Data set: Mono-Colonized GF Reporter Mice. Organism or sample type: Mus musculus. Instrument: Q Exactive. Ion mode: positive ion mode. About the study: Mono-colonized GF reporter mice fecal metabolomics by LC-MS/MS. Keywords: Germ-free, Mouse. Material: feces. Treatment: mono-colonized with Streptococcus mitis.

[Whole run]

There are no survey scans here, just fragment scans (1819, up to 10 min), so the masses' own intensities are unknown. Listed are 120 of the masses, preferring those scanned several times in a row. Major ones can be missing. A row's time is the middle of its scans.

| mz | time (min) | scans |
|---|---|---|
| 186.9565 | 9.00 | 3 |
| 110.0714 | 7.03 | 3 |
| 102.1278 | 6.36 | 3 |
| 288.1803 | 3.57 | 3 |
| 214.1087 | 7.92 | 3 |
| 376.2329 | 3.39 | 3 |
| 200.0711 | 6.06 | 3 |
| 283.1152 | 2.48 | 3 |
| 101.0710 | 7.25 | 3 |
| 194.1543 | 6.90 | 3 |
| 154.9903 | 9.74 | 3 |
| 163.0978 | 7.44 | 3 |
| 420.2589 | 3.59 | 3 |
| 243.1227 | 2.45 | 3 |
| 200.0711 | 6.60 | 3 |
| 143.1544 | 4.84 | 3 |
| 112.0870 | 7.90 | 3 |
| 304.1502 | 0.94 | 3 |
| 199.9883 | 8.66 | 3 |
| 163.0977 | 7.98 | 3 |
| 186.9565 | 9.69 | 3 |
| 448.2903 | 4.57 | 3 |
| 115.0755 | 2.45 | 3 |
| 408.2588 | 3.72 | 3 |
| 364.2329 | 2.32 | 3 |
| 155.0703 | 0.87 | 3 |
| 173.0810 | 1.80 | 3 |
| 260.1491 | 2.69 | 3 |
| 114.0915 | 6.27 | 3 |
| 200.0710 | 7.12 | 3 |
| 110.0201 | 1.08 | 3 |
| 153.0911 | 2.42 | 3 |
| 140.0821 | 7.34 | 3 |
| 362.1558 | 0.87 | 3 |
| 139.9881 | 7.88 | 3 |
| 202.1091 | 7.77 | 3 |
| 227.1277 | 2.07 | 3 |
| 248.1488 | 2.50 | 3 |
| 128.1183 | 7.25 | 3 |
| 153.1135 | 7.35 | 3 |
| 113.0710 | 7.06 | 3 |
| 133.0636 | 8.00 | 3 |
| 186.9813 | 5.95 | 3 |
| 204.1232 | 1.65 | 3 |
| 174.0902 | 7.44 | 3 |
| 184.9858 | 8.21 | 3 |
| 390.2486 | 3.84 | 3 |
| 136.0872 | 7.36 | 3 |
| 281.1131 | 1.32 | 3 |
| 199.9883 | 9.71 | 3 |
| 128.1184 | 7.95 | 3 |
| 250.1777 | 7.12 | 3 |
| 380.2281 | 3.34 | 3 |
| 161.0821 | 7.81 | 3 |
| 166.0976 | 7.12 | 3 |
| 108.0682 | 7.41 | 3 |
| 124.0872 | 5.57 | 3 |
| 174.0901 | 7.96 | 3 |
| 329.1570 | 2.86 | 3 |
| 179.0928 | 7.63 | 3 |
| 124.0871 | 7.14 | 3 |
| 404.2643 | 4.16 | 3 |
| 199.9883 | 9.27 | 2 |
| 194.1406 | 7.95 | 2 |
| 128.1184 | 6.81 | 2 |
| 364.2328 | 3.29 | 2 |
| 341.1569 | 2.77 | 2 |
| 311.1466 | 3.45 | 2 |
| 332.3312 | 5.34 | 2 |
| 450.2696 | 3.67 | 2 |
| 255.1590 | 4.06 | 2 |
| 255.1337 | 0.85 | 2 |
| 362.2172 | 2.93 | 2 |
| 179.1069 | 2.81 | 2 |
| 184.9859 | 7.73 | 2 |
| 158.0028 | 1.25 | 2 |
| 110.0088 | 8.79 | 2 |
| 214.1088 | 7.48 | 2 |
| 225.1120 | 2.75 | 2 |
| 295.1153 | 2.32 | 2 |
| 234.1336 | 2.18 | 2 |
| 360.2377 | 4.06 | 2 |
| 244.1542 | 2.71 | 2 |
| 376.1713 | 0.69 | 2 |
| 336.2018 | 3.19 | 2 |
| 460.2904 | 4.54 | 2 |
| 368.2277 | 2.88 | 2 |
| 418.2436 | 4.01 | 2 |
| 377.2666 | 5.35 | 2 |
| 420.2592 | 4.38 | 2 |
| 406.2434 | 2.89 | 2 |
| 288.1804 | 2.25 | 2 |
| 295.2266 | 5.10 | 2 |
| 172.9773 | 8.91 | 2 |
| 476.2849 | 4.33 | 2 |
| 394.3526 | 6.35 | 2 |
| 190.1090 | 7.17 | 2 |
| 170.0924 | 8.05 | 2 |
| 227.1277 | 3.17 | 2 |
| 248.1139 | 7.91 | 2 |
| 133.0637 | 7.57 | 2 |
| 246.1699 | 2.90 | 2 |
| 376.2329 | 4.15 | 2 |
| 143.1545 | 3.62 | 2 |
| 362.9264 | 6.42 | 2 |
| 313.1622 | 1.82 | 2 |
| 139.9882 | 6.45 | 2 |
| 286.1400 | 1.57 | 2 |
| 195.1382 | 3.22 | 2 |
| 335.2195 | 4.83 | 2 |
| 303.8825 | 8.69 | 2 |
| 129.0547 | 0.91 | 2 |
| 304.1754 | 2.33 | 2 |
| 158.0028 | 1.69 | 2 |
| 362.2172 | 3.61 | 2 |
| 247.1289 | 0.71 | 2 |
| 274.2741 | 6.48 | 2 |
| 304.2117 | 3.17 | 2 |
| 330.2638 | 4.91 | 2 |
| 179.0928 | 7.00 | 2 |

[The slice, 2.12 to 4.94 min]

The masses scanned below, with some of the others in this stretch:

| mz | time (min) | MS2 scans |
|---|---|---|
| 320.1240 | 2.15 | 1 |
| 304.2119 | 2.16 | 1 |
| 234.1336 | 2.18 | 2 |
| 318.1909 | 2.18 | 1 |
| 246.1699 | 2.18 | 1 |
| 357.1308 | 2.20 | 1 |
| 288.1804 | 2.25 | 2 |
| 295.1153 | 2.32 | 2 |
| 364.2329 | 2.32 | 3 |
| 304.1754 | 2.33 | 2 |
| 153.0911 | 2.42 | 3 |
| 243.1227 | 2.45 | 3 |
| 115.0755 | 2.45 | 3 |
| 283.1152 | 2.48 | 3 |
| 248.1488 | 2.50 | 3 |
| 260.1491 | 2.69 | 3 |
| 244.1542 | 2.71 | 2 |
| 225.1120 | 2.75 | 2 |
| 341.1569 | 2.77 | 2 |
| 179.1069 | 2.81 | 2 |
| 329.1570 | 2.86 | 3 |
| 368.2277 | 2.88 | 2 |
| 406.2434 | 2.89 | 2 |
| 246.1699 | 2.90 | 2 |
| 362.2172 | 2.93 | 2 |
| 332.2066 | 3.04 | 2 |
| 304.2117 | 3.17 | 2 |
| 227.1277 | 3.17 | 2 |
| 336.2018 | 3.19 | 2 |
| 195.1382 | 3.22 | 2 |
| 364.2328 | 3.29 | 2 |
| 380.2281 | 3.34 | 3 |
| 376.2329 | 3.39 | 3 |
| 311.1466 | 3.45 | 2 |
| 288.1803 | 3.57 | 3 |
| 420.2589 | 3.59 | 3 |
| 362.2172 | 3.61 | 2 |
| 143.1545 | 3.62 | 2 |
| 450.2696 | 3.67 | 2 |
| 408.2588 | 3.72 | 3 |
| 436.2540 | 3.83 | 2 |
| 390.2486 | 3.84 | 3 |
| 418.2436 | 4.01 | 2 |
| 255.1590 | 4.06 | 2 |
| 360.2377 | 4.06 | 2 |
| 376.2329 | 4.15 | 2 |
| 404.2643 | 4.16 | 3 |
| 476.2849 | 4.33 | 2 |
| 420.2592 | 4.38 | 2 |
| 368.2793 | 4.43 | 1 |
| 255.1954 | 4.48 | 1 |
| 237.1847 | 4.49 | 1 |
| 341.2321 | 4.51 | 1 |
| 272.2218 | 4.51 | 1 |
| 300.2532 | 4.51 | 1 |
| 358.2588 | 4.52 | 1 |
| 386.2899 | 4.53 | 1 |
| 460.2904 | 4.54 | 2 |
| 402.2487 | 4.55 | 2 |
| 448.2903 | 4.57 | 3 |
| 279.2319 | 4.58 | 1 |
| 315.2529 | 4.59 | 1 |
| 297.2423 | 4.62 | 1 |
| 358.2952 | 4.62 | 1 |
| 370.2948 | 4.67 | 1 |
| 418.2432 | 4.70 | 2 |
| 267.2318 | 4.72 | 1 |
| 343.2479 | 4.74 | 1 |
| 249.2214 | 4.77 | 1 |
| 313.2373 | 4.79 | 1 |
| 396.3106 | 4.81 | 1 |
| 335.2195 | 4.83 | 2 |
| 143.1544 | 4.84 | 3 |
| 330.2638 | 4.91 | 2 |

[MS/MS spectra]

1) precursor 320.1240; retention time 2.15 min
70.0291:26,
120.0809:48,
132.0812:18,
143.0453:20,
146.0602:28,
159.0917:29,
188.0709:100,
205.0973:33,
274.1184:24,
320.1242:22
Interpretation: Tentatively aspartyltryptophan, NC(CC(=O)O)C(=O)NC(Cc1c[nH]c2ccccc12)C(=O)O or a related isomer (C15H17N3O5, [M+H]+). Likely class: Carboxylic acids and derivatives.
Fragment ions:
- 70.0291 C3H4NO+
- 120.0809 C8H10N+
- 132.0812 C9H10N+
- 143.0453 C5H7N2O3+
- 146.0602 C9H8NO+
- 159.0917 C10H11N2+
- 188.0709 C11H10NO2+
- 205.0973 C11H13N2O2+
- 274.1184 C14H16N3O3+ (loss of CH2O2)
- 320.1242 C15H18N3O5+ (precursor)
Possible structures for C15H17N3O5 [M+H]+ (probability):
- 34% aspartyltryptophan, NC(CC(=O)O)C(=O)NC(Cc1c[nH]c2ccccc12)C(=O)O
- 3% NC(CC(=O)NC(Cc1c[nH]c2ccccc12)C(=O)O)C(=O)O
- 63% none of these

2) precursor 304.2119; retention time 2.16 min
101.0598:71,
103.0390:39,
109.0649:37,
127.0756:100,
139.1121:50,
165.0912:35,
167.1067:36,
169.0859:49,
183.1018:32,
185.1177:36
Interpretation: Ion formula probably C15H30NO5+.
Fragment ions:
- 101.0598 C5H9O2+
- 103.0390 C4H7O3+
- 109.0649 C7H9O+
- 127.0756 C7H11O2+
- 139.1121 C9H15O+
- 165.0912 C10H13O2+
- 167.1067 C10H15O2+
- 185.1177 C10H17O3+

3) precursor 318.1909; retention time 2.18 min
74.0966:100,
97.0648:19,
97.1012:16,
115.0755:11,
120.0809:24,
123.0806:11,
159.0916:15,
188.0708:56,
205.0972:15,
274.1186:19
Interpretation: Ion formula probably C15H28NO6+. A better scan would help confirm this.
Fragment ions:
- 74.0966 C4H12N+
- 97.0648 C6H9O+
- 97.1012 C7H13+
- 115.0755 C6H11O2+
- 120.0809 C8H10N+

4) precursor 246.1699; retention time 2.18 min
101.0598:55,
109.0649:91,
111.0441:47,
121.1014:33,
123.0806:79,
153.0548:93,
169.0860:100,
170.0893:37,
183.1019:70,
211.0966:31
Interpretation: Ion C12H24NO4+, likely [M+NH4]+ of C12H20O4; structure open.
Fragment ions:
- 101.0598 C5H9O2+
- 109.0649 C7H9O+
- 111.0441 C6H7O2+
- 169.0860 C9H13O3+
- 183.1019 C10H15O3+

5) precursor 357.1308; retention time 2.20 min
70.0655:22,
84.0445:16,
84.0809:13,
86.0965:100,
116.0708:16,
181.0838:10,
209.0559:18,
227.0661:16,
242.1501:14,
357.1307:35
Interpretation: By mass alone: 116.0708 C5H10NO2+, 86.0965 C5H12N+, 84.0809 C5H10N+, 84.0445 C4H6NO+, 70.0655 C4H8N+.

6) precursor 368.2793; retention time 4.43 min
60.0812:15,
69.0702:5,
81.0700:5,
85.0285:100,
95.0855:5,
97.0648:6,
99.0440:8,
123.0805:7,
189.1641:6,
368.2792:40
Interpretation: Composition C21H38NO4+; not identified further. Likely class: Fatty Acyls.
Fragment ions:
- 60.0812 C3H10N+
- 69.0702 C5H9+
- 81.0700 C6H9+
- 85.0285 C4H5O2+
- 95.0855 C7H11+
- 97.0648 C6H9O+
- 99.0440 C5H7O2+
- 189.1641 C14H21+
- 368.2792 C21H38NO4+ (precursor)

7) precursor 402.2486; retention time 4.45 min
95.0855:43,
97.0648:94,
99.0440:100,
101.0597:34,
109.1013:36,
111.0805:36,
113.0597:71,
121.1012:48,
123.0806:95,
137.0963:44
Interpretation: Ion formula probably C20H36NO7+.
Fragment ions:
- 95.0855 C7H11+
- 97.0648 C6H9O+
- 99.0440 C5H7O2+
- 101.0597 C5H9O2+
- 109.1013 C8H13+
- 111.0805 C7H11O+
- 113.0597 C6H9O2+
- 137.0963 C9H13O+

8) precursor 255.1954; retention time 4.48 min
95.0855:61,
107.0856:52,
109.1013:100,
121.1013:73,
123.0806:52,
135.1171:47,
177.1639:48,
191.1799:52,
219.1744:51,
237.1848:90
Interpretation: Composition C15H27O3+; not identified further.
Fragment ions:
- 95.0855 C7H11+
- 107.0856 C8H11+
- 109.1013 C8H13+
- 135.1171 C10H15+
- 177.1639 C13H21+ (loss of C2H6O3)
- 191.1799 C14H23+ (loss of CH2O2 + H2O)
- 219.1744 C15H23O+ (loss of 2 H2O)
- 237.1848 C15H25O2+ (loss of H2O)

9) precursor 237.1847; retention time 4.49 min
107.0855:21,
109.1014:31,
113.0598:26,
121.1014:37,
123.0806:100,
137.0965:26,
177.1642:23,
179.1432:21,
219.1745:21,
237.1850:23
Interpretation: Composition C15H25O2+; not identified further.
Fragment ions:
- 107.0855 C8H11+
- 109.1014 C8H13+
- 113.0598 C6H9O2+
- 137.0965 C9H13O+
- 177.1642 C13H21+ (loss of C2H4O2)
- 179.1432 C12H19O+ (loss of C3H6O)
- 219.1745 C15H23O+ (loss of H2O)
- 237.1850 C15H25O2+ (precursor)

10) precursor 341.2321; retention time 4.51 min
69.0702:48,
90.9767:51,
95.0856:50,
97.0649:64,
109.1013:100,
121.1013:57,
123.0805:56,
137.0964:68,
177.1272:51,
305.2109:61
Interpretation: Composition C19H33O5+; not identified further.
Fragment ions:
- 69.0702 C5H9+
- 95.0856 C7H11+
- 97.0649 C6H9O+
- 109.1013 C8H13+
- 137.0964 C9H13O+
- 177.1272 C12H17O+
- 305.2109 C19H29O3+ (loss of 2 H2O)

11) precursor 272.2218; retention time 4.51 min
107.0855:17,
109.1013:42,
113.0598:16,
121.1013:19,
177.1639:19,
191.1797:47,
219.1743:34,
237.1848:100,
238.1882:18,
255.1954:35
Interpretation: Ion C15H30NO3+, likely [M+NH4]+ of C15H26O3; structure open.
Fragment ions:
- 107.0855 C8H11+
- 109.1013 C8H13+
- 113.0598 C6H9O2+
- 177.1639 C13H21+
- 191.1797 C14H23+
- 219.1743 C15H23O+ (loss of 2 H2O + NH3)
- 237.1848 C15H25O2+ (loss of H2O + NH3)
- 255.1954 C15H27O3+ (loss of NH3)

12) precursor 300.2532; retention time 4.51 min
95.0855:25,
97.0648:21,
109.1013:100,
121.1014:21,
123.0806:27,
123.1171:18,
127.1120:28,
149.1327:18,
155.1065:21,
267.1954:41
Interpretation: Ion C17H34NO3+, likely [M+NH4]+ of C17H30O3; structure open.
Fragment ions:
- 95.0855 C7H11+
- 97.0648 C6H9O+
- 109.1013 C8H13+
- 123.1171 C9H15+
- 127.1120 C8H15O+
- 149.1327 C11H17+
- 155.1065 C9H15O2+

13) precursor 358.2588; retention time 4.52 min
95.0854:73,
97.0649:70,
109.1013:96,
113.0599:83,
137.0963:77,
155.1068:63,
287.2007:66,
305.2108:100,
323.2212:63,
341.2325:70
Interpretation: Composition C19H36NO5+; not identified further.
Fragment ions:
- 95.0854 C7H11+
- 97.0649 C6H9O+
- 109.1013 C8H13+
- 113.0599 C6H9O2+
- 137.0963 C9H13O+
- 155.1068 C9H15O2+
- 287.2007 C19H27O2+
- 305.2108 C19H29O3+ (loss of 2 H2O + NH3)
- 323.2212 C19H31O4+ (loss of H2O + NH3)
- 341.2325 C19H33O5+ (loss of NH3)

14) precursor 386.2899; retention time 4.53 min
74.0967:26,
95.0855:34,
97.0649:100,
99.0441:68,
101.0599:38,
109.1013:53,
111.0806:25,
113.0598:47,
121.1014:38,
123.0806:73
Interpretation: Composition C21H40NO5+; not identified further.
Fragment ions:
- 95.0855 C7H11+
- 97.0649 C6H9O+
- 99.0441 C5H7O2+
- 101.0599 C5H9O2+
- 109.1013 C8H13+
- 111.0806 C7H11O+
- 113.0598 C6H9O2+

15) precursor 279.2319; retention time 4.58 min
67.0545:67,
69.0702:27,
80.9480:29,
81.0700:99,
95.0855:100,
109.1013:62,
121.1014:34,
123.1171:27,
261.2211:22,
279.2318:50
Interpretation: Composition C18H31O2+; not identified further. Likely class: Fatty Acyls.
Fragment ions:
- 67.0545 C5H7+
- 69.0702 C5H9+
- 81.0700 C6H9+
- 95.0855 C7H11+
- 109.1013 C8H13+
- 123.1171 C9H15+
- 261.2211 C18H29O+ (loss of H2O)
- 279.2318 C18H31O2+ (precursor)

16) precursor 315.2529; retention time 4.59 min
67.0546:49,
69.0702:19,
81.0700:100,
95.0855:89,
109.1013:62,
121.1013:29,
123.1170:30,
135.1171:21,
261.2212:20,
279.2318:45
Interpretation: Ion C18H35O4+, likely [M+H]+ of C18H34O4; structure open. Likely class: Fatty Acyls.
Fragment ions:
- 67.0546 C5H7+
- 69.0702 C5H9+
- 81.0700 C6H9+
- 95.0855 C7H11+
- 109.1013 C8H13+
- 123.1170 C9H15+
- 135.1171 C10H15+
- 261.2212 C18H29O+ (loss of 3 H2O)
- 279.2318 C18H31O2+ (loss of 2 H2O)

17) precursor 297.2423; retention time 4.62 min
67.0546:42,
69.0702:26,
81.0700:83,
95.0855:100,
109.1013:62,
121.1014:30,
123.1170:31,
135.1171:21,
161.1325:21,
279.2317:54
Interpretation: Comes out with scan 16, and together they fit one molecule, C18H34O4, as [M+H]+ there and [M+H-H2O]+ here. So this ion is probably C18H33O3+.
Fragment ions:
- 67.0546 C5H7+
- 69.0702 C5H9+
- 81.0700 C6H9+
- 95.0855 C7H11+
- 109.1013 C8H13+
- 123.1170 C9H15+
- 135.1171 C10H15+
- 161.1325 C12H17+
- 279.2317 C18H31O2+ (loss of H2O)

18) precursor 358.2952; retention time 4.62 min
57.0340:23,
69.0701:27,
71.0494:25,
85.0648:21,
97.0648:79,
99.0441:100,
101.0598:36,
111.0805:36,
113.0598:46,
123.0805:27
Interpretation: Ion formula probably C20H40NO4+.
Fragment ions:
- 57.0340 C3H5O+
- 69.0701 C5H9+
- 71.0494 C4H7O+
- 85.0648 C5H9O+
- 97.0648 C6H9O+
- 99.0441 C5H7O2+
- 101.0598 C5H9O2+
- 111.0805 C7H11O+
- 113.0598 C6H9O2+

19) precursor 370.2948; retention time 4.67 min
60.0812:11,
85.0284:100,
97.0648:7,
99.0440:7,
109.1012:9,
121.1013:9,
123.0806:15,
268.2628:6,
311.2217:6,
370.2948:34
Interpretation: Fragments are those of a acylcarnitine. Mass fits CAR 14:1, C21H39NO4, as [M+H]+. Double-bond position and branching are not determined.
Fragment ions:
- 60.0812 C3H10N+
- 85.0284 C4H5O2+
- 97.0648 C6H9O+
- 99.0440 C5H7O2+
- 109.1012 C8H13+
- 268.2628 C17H34NO+
- 311.2217 C18H31O4+ (loss of C3H9N)
- 370.2948 C21H40NO4+ (precursor)

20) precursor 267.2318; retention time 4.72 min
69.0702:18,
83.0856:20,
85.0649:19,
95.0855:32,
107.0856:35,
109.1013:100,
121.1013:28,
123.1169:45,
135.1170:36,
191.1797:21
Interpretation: Ion C17H31O2+, likely [M+H]+ of C17H30O2; structure open.
Fragment ions:
- 69.0702 C5H9+
- 83.0856 C6H11+
- 85.0649 C5H9O+
- 95.0855 C7H11+
- 107.0856 C8H11+
- 109.1013 C8H13+
- 123.1169 C9H15+
- 135.1170 C10H15+
- 191.1797 C14H23+ (loss of C3H8O2)

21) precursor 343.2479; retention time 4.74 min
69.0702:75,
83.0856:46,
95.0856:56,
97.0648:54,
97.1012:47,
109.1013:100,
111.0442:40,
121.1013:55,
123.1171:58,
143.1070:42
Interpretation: Ion C19H35O5+, likely [M+H]+ of C19H34O5; structure open.
Fragment ions:
- 69.0702 C5H9+
- 83.0856 C6H11+
- 95.0856 C7H11+
- 97.0648 C6H9O+
- 97.1012 C7H13+
- 109.1013 C8H13+
- 111.0442 C6H7O2+
- 123.1171 C9H15+
- 143.1070 C8H15O2+
Possible structures for C19H34O5 [M+H]+ (probability):
- 28% 2,2,14,14-tetramethyl-8-oxopentadecanedioic acid, CC(C)(CCCCCC(=O)CCCCCC(C)(C)C(=O)O)C(=O)O
- 72% none of these

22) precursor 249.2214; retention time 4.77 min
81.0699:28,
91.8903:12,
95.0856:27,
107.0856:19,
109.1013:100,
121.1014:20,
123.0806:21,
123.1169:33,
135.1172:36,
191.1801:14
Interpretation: Appears at about the same time as scan 20, and the two masses fit one molecule, C17H30O2, as [M+H]+ there and [M+H-H2O]+ here. The ion is then C17H29O+.
Fragment ions:
- 81.0699 C6H9+
- 95.0856 C7H11+
- 107.0856 C8H11+
- 109.1013 C8H13+
- 123.1169 C9H15+
- 135.1172 C10H15+
- 191.1801 C14H23+ (loss of C3H6O)

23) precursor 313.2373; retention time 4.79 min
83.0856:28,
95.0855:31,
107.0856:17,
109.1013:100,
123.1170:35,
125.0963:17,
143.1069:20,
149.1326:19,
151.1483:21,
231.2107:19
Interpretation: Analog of FA 16:1; mass difference +58.0055, +C2H2O2. (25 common, 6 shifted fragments) That gives C18H32O4 ([M+H]+). The scaffold is a hypothesis.
Fragment ions:
- 83.0856 C6H11+
- 95.0855 C7H11+
- 107.0856 C8H11+
- 109.1013 C8H13+
- 123.1170 C9H15+
- 125.0963 C8H13O+
- 143.1069 C8H15O2+
- 149.1326 C11H17+
- 151.1483 C11H19+

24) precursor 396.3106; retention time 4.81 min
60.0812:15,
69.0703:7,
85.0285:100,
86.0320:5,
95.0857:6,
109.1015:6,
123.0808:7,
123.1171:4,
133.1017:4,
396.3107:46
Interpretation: Composition C23H42NO4+; not identified further. Likely class: Fatty Acyls.
Fragment ions:
- 60.0812 C3H10N+
- 69.0703 C5H9+
- 85.0285 C4H5O2+
- 95.0857 C7H11+
- 109.1015 C8H13+
- 123.1171 C9H15+
- 133.1017 C10H13+
- 396.3107 C23H42NO4+ (precursor)

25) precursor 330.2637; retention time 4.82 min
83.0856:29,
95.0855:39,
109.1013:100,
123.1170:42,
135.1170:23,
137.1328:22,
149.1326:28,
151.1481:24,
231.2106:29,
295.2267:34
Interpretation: Ion C18H36NO4+, likely [M+NH4]+ of C18H32O4; structure open.
Fragment ions:
- 83.0856 C6H11+
- 95.0855 C7H11+
- 109.1013 C8H13+
- 123.1170 C9H15+
- 135.1170 C10H15+
- 137.1328 C10H17+
- 149.1326 C11H17+
- 151.1481 C11H19+
- 231.2106 C17H27+
- 295.2267 C18H31O3+ (loss of H2O + NH3)

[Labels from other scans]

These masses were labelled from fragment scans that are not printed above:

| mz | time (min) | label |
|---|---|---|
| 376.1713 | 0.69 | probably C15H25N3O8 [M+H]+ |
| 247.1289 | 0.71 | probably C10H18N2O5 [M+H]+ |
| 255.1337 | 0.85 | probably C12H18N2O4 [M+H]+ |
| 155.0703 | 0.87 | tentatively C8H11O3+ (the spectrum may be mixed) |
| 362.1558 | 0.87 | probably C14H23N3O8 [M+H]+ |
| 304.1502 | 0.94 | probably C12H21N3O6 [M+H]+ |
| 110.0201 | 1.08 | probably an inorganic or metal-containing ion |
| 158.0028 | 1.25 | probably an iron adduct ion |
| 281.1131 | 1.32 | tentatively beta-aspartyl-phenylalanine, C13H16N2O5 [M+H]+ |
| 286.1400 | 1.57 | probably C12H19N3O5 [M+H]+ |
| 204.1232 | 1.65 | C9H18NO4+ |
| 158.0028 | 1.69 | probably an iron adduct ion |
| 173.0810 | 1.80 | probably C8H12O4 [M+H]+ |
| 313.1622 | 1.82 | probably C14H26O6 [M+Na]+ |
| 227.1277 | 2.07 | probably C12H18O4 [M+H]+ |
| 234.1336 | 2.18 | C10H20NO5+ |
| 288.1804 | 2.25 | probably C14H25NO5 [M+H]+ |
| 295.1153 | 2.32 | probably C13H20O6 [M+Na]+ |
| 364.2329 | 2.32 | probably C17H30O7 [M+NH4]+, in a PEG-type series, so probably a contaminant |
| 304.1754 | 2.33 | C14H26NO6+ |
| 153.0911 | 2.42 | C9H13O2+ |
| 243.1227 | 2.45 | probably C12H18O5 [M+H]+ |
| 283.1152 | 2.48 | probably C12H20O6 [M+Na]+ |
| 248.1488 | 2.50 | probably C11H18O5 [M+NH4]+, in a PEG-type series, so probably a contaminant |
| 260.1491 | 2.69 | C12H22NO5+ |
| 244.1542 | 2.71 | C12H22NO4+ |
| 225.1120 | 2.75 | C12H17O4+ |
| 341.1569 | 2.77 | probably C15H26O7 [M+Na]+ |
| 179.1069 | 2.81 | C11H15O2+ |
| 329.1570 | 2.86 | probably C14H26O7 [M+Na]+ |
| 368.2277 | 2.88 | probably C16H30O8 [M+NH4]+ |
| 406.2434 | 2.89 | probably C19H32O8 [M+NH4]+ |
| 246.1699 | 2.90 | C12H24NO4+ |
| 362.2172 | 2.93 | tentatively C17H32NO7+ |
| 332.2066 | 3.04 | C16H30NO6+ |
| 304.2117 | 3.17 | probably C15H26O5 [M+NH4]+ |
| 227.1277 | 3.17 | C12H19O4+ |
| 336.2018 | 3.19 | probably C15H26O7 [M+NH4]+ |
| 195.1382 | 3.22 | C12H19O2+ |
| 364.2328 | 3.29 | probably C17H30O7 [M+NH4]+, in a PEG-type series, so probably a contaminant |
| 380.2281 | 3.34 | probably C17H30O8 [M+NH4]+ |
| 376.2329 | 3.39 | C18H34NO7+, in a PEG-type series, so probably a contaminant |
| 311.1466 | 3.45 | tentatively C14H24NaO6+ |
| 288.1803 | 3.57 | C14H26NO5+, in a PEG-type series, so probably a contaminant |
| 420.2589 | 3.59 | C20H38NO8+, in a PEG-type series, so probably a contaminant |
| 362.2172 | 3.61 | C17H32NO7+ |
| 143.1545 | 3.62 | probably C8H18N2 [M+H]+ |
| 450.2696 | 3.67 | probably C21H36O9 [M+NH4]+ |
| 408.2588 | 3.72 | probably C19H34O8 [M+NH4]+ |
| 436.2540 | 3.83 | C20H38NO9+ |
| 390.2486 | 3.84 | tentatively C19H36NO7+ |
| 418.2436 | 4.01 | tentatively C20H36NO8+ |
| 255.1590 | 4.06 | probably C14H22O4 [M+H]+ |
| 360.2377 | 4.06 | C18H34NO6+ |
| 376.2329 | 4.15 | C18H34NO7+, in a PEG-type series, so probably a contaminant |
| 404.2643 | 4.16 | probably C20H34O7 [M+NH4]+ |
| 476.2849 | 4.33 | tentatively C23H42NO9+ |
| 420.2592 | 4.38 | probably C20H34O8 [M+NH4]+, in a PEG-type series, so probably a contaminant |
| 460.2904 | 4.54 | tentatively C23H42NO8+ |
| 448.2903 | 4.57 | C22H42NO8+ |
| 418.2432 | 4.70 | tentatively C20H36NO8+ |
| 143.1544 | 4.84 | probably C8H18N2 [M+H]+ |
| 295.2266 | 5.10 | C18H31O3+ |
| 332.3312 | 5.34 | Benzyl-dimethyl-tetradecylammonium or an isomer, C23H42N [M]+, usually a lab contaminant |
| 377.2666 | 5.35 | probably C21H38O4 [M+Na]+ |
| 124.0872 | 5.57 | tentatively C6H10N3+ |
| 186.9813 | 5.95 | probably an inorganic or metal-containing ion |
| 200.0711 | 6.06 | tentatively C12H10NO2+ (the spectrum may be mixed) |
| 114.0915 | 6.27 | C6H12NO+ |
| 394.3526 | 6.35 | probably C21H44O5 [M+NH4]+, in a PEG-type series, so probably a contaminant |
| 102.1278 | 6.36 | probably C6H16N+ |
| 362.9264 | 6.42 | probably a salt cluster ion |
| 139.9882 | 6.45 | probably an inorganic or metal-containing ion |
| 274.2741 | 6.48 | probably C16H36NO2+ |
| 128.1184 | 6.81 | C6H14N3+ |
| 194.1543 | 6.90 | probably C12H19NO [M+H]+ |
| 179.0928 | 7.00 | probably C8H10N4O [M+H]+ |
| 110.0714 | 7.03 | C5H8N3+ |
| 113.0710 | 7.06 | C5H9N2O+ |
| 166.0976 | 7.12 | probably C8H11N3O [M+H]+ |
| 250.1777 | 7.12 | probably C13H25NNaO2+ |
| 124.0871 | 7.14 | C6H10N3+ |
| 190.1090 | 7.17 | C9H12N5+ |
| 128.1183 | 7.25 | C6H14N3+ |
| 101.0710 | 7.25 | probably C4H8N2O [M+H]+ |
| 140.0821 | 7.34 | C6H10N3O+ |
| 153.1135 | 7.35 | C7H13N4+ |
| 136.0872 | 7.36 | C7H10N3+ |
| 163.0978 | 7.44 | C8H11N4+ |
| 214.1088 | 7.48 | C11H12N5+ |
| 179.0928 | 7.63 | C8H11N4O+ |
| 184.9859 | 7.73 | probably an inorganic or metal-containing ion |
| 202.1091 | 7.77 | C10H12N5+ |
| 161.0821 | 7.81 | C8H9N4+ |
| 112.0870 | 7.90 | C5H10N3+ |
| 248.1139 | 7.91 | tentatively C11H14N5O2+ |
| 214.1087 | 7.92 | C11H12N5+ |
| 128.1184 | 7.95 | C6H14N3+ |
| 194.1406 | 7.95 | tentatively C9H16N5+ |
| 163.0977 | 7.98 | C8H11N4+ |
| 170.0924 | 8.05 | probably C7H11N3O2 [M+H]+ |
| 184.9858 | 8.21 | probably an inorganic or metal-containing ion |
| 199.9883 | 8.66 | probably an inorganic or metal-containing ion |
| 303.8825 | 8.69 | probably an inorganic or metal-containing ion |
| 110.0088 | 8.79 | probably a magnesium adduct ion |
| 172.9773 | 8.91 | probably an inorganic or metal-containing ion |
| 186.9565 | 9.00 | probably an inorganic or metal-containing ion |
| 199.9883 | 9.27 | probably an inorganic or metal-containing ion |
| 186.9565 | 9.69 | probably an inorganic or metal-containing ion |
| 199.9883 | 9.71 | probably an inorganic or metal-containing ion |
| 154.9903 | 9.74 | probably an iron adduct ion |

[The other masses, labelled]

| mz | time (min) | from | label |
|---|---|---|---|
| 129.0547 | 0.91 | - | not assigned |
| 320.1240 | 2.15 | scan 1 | tentatively aspartyltryptophan or an isomer, C15H17N3O5 [M+H]+ |
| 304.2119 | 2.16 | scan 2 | tentatively C15H30NO5+ |
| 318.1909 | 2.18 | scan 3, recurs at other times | tentatively C15H28NO6+ (perhaps background, or a peak's tail) |
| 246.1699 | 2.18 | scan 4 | probably C12H20O4 [M+NH4]+ |
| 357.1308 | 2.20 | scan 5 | not assigned |
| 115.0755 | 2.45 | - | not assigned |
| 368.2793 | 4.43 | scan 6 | C21H38NO4+ |
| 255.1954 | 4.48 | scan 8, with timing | probably [M+H]+ of the molecule that gives 272.2218 (C15H26O3) |
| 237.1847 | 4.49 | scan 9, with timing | probably [M+H-H2O]+ of the molecule that gives 272.2218 (C15H26O3) |
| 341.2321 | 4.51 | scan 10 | C19H33O5+ |
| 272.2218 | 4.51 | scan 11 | probably C15H26O3 [M+NH4]+ |
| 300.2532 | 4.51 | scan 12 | probably C17H30O3 [M+NH4]+ |
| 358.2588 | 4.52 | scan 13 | C19H36NO5+ |
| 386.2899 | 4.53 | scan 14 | C21H40NO5+ |
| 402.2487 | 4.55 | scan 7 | tentatively C20H36NO7+ |
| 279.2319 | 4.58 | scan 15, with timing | probably [M+H-2H2O]+ of the molecule that gives 315.2529 (C18H34O4) |
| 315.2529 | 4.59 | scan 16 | probably C18H34O4 [M+H]+ |
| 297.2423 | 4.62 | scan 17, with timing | probably [M+H-H2O]+ of the molecule that gives 315.2529 (C18H34O4) |
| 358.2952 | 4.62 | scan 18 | tentatively C20H40NO4+ |
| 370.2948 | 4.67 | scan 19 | CAR 14:1, C21H39NO4 [M+H]+ |
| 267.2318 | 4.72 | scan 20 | probably C17H30O2 [M+H]+ |
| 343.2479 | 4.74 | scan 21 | probably C19H34O5 [M+H]+ |
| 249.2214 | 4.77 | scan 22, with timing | probably [M+H-H2O]+ of the molecule that gives 267.2318 (C17H30O2) |
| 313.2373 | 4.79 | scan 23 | probably C18H32O4 [M+H]+ |
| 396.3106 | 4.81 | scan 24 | C23H42NO4+ |
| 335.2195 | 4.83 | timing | probably [M+Na]+ of the molecule that gives 313.2373 (C18H32O4) |
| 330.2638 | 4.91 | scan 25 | probably C18H32O4 [M+NH4]+ |
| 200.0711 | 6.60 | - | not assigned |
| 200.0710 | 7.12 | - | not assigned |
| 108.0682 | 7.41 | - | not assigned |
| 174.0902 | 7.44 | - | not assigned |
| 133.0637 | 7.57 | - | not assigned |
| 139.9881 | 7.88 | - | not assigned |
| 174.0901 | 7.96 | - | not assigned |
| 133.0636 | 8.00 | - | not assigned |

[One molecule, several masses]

- At 4.51 min, 3 masses probably come from one molecule, C15H26O3: 272.2218 [M+NH4]+, 255.1954 [M+H]+ and 237.1847 [M+H-H2O]+.
- At 4.59 min, 3 masses probably come from one molecule, C18H34O4: 315.2529 [M+H]+, 297.2423 [M+H-H2O]+ and 279.2319 [M+H-2H2O]+.
- At 4.72 min, 2 masses probably come from one molecule, C17H30O2: 267.2318 [M+H]+ and 249.2214 [M+H-H2O]+.
- At 4.79 min, 2 masses probably come from one molecule, C18H32O4: 313.2373 [M+H]+ and 335.2195 [M+Na]+.